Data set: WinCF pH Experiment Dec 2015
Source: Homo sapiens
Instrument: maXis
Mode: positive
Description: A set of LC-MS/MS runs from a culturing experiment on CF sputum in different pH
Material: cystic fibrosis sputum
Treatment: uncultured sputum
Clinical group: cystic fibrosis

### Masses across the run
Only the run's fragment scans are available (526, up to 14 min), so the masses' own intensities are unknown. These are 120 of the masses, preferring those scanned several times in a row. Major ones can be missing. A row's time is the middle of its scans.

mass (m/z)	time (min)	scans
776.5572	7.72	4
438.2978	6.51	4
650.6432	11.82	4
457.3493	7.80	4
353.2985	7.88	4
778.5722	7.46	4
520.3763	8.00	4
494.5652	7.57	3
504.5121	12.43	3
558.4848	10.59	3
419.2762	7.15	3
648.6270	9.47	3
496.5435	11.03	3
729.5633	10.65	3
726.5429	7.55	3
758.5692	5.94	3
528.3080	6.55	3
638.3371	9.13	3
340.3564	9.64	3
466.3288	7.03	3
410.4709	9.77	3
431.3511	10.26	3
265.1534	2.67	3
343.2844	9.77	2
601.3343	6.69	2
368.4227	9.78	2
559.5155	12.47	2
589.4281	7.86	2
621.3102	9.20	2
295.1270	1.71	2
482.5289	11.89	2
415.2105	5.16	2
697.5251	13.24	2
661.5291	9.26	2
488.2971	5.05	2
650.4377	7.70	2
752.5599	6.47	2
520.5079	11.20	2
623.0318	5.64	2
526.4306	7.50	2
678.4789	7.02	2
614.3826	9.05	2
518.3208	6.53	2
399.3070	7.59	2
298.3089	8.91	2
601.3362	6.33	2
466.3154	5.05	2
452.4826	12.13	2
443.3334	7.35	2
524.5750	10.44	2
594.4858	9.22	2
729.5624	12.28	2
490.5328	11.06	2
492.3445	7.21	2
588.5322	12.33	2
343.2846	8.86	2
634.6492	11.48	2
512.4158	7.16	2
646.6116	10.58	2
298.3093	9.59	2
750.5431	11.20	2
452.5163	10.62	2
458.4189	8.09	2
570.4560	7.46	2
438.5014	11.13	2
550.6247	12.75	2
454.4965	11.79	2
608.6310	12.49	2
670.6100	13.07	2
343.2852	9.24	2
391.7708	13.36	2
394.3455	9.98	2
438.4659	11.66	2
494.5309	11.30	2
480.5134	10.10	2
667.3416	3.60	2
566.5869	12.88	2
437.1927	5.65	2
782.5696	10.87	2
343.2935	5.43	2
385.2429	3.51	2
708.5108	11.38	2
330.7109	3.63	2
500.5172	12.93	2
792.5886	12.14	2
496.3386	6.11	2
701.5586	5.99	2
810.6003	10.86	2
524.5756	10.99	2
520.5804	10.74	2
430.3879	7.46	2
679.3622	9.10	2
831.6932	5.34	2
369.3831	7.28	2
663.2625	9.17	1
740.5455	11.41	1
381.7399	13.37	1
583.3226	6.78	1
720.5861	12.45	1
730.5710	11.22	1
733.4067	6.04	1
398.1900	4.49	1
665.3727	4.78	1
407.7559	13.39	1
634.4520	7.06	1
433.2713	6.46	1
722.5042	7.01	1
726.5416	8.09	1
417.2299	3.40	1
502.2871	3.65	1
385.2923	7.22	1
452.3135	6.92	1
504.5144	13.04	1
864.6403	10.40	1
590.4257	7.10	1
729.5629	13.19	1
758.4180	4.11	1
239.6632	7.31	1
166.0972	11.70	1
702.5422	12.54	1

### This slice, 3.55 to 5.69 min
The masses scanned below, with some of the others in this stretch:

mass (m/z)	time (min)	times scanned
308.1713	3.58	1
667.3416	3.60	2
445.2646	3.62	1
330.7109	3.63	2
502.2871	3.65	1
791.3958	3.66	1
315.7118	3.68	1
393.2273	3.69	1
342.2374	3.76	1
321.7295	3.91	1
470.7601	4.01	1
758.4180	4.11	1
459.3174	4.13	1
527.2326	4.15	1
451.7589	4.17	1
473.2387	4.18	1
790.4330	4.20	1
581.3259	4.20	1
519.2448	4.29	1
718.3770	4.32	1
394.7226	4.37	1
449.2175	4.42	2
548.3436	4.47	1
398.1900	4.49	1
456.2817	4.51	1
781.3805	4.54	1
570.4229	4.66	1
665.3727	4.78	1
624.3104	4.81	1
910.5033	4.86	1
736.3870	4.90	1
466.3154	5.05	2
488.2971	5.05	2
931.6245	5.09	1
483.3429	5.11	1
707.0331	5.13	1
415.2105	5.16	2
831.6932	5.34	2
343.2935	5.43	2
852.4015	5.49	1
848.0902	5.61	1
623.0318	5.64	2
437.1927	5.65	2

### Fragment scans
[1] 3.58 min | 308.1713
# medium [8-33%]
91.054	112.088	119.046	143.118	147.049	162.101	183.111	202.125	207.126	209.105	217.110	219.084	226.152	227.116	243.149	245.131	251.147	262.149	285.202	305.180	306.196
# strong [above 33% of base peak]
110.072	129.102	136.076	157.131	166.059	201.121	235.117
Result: Losses from the precursor: C3H9NO2 to 217.110. Small ions: 162.101 C9H12N3+, 143.118 C7H15N2O+, 91.054 C7H7+. Often a marker: 91.054 (benzyl or tropylium); isomers are possible.

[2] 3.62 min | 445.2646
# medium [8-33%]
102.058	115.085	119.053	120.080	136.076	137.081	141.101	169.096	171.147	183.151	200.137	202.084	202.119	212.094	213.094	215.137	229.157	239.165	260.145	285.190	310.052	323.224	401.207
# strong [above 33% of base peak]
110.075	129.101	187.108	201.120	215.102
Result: Small ions: 136.076 C8H10NO+, 120.080 C8H10N+. Often a marker: 136.076 (tyrosine immonium), 120.080 (phenylalanine immonium); isomers are possible.

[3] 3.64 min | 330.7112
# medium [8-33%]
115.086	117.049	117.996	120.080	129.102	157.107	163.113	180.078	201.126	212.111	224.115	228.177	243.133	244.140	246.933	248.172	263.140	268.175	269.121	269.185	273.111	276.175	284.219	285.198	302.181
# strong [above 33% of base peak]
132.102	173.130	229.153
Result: Small ions: 120.080 C8H10N+, 115.086 C5H11N2O+. Often a marker: 120.080 (phenylalanine immonium); isomers are possible.

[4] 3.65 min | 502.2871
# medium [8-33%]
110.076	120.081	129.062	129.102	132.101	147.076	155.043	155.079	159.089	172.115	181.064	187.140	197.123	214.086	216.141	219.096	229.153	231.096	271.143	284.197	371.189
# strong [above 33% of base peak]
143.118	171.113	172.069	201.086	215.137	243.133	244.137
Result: Tentative composition C22H40N5O8+. The call may need more than this one scan. Confidence 0.60.
Peak assignments:
- 371.189: C16H27N4O6+
- 284.197: C14H26N3O3+
- 271.143: C16H19N2O2+
- 243.133: C11H19N2O4+
- 231.096: C9H15N2O5+
- 229.153: C11H21N2O3+
- 219.096: C8H15N2O5+
- 215.137: C10H19N2O3+
- 214.086: C13H12NO2+
- 201.086: C8H13N2O4+
- 197.123: C5H17N4O4+
- 181.064: C13H9O+
- 171.113: C8H15N2O2+
- 155.079: C5H9N5O+•
- 147.076: C5H11N2O3+
- 143.118: C7H15N2O+
- 132.101: C6H14NO2+
- 129.102: C6H13N2O+
- 120.081: C8H10N+

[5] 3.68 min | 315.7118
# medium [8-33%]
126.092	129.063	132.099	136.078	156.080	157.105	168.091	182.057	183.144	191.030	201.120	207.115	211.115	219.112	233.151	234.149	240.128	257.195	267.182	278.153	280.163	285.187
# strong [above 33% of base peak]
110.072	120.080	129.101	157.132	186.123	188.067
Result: No confident match or formula.

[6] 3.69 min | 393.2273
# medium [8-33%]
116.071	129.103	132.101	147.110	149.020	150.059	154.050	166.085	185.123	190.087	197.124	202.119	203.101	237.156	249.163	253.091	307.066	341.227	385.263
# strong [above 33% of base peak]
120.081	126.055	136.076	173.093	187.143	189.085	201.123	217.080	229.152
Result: Small ions: 154.050 C7H8NO3+, 120.081 C8H10N+, 116.071 C5H10NO2+. Often a marker: 120.081 (phenylalanine immonium); isomers are possible.

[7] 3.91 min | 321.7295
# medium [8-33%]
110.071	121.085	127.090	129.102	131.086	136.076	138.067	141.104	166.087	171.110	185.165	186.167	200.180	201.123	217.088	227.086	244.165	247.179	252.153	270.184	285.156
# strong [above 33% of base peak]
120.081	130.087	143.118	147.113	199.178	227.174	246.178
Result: Small ions: 120.081 C8H10N+. Often a marker: 120.081 (phenylalanine immonium); isomers are possible.

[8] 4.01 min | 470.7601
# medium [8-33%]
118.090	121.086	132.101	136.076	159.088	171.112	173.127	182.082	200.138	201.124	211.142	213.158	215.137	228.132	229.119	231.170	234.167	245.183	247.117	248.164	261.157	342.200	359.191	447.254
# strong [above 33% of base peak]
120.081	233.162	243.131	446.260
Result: Small ions: 136.076 C8H10NO+, 120.081 C8H10N+. Often a marker: 136.076 (tyrosine immonium), 120.081 (phenylalanine immonium); isomers are possible.

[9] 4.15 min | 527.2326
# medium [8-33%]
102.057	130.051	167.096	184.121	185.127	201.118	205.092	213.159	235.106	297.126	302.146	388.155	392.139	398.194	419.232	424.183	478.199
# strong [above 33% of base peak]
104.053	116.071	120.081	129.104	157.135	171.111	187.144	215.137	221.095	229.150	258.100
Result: Small ions: 120.081 C8H10N+, 116.071 C5H10NO2+. Often a marker: 120.081 (phenylalanine immonium); isomers are possible.

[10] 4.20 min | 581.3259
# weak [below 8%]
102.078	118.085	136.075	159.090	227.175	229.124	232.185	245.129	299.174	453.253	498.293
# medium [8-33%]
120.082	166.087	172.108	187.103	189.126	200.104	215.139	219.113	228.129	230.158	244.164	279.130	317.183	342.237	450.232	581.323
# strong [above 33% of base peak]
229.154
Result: Small ions: 166.087 C9H12NO2+, 118.085 C5H12NO2+.

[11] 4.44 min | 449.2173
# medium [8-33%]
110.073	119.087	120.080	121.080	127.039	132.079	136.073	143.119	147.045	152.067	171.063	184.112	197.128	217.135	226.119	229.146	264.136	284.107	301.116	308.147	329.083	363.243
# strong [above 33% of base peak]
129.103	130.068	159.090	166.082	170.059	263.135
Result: Tentative composition C25H29N4O4+. Confidence 0.57.
Peak assignments:
- 308.147: C14H20N4O4+•
- 301.116: C16H17N2O4+
- 284.107: C20H14NO+
- 229.146: C15H19NO+•
- 197.128: C10H17N2O2+
- 184.112: C13H14N+
- 170.059: C11H8NO+
- 166.082: C4H12N3O4+
- 159.090: C10H11N2+
- 129.103: C6H13N2O+
- 127.039: C6H7O3+
- 120.080: C8H10N+
Candidates for C25H28N4O4 [M+H]+, with the chance of each:
- NC(Cc1c[nH]c2ccccc12)C(=O)N1CCC(C(=O)NC(C(=O)O)c2ccccc2)CC1 38%
- other 62%

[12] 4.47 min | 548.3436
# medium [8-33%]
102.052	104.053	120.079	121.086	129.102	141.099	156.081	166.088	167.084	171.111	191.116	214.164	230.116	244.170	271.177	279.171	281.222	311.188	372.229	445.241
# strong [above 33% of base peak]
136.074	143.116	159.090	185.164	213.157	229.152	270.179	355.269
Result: C28H46N5O6+; most likely C28H45N5O6 as [M+H]+. No structure assigned. This scan alone may not settle the call. Confidence 0.88.
Peak assignments:
- 445.241: C23H33N4O5+
- 355.269: C18H35N4O3+
- 311.188: C20H25NO2+•
- 281.222: C16H29N2O2+
- 270.179: C13H24N3O3+
- 244.170: C16H22NO+
- 230.116: C14H16NO2+
- 185.164: C10H21N2O+
- 167.084: C13H11+
- 159.090: C10H11N2+
- 156.081: C11H10N+
- 129.102: C6H13N2O+
- 121.086: C5H13O3+
- 120.079: C8H10N+

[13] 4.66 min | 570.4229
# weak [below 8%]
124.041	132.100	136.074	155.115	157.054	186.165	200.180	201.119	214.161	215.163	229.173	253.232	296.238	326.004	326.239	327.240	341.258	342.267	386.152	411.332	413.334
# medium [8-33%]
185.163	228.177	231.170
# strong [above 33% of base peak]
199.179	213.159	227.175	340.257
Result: C29H56N5O6+; most likely C29H55N5O6 as [M+H]+. No structure assigned. Confidence 0.94.
Peak assignments:
- 340.257: C18H34N3O3+
- 326.239: C12H32N5O5+
- 231.170: C11H23N2O3+
- 227.175: C12H23N2O2+
- 213.159: C11H21N2O2+
- 199.179: C11H23N2O+
- 185.163: C10H21N2O+

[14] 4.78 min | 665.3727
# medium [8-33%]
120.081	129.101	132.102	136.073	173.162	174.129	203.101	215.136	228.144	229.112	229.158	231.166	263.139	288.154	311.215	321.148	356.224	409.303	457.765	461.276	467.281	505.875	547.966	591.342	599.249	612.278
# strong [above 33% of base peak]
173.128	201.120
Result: Small ions: 132.102 C6H14NO2+, 120.081 C8H10N+. Often a marker: 120.081 (phenylalanine immonium); isomers are possible.

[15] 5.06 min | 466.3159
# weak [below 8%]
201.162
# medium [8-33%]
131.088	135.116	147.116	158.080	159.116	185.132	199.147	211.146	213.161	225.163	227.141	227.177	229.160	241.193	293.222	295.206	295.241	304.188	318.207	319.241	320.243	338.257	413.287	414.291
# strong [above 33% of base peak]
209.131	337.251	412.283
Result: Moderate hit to glycocholic acid, CC(CCC(=O)NCC(=O)O)C1CCC2C3C(O)CC4CC(O)CCC4(C)C3CC(O)C12C; C26H43NO6 as [M+H]+. The formula is firmer than the structure.
Peak assignments:
- 412.283: C26H38NO3+ (loss of 3 H2O)
- 337.251: C24H33O+
- 319.241: C24H31+
- 241.193: C18H25+
- 227.141: C16H19O+
- 225.163: C17H21+
- 211.146: C16H19+
- 209.131: C16H17+
- 201.162: C15H21+
- 199.147: C15H19+
- 185.132: C14H17+
- 159.116: C12H15+
- 158.080: C7H12NO3+
- 147.116: C11H15+
- 135.116: C10H15+

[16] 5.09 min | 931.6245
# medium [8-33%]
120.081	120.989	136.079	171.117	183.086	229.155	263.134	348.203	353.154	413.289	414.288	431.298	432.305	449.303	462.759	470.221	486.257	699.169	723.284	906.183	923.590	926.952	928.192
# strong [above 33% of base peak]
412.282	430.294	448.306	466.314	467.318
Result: Comes out with scan 15, and together they fit one molecule, C26H43NO6, as [M+H]+ there and [2M+H]+ here. So this ion is probably C52H87N2O12+.
Peak assignments:
- 470.221: C19H36NO12+
- 466.314: C26H44NO6+
- 449.303: C30H41O3+
- 430.294: C26H40NO4+
- 413.289: C23H41O6+
- 412.282: C26H38NO3+
- 229.155: C11H21N2O3+
- 183.086: C6H15O6+
- 171.117: C13H15+
- 120.081: C8H10N+

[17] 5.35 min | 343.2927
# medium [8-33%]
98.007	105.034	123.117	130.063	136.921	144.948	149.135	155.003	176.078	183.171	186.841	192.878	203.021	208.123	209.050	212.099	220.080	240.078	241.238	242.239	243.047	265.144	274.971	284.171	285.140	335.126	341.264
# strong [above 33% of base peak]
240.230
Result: Tentative composition C19H39N2O3+. Some main peaks are unassigned, so the spectrum may be mixed.

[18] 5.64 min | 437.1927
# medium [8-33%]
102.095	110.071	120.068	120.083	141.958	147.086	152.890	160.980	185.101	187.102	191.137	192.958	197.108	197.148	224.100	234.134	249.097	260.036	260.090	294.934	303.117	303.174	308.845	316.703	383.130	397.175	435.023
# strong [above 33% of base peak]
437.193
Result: Tentative composition C24H30NaO6+. This ion alone may not settle the call. Some main peaks are unassigned, so the spectrum may be mixed.

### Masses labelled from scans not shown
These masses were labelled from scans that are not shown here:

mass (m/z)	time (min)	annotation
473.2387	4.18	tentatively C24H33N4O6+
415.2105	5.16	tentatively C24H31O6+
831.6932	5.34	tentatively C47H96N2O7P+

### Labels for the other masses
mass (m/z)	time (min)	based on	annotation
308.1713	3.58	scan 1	unlabelled
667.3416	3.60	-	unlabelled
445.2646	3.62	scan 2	unlabelled
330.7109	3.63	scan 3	unlabelled
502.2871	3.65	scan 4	tentatively C22H40N5O8+
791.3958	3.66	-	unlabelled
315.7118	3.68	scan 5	unlabelled
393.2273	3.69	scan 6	unlabelled
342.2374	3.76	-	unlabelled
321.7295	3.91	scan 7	unlabelled
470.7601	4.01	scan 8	unlabelled
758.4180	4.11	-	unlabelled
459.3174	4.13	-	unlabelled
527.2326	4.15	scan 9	unlabelled
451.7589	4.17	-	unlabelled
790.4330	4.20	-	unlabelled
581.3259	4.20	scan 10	unlabelled
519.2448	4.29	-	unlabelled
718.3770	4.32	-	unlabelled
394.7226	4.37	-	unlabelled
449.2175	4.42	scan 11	tentatively C25H29N4O4+
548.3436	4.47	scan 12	probably C28H45N5O6 [M+H]+
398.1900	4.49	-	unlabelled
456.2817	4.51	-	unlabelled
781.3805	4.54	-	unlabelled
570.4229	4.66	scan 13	probably C29H55N5O6 [M+H]+
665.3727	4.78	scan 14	unlabelled
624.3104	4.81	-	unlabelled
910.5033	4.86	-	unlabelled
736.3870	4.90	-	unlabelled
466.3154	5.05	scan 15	tentatively glycocholic acid or an isomer, C26H43NO6 [M+H]+
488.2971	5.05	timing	probably [M+Na]+ of the molecule that gives 466.3154 (tentatively glycocholic acid or an isomer)
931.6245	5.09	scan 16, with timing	probably [2M+H]+ of the molecule that gives 466.3154 (tentatively glycocholic acid or an isomer)
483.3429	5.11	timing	probably [M+NH4]+ of the molecule that gives 466.3154 (tentatively glycocholic acid or an isomer)
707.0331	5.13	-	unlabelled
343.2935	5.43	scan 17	tentatively C19H39N2O3+ (the spectrum may be mixed)
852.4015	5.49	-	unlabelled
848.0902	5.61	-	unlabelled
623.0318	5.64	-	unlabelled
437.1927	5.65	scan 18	tentatively C24H30NaO6+ (the spectrum may be mixed)

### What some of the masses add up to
- At 5.05 min, 4 masses probably come from one molecule, tentatively glycocholic acid or an isomer (C26H43NO6): 466.3154 [M+H]+, 488.2971 [M+Na]+, 483.3429 [M+NH4]+ and 931.6245 [2M+H]+.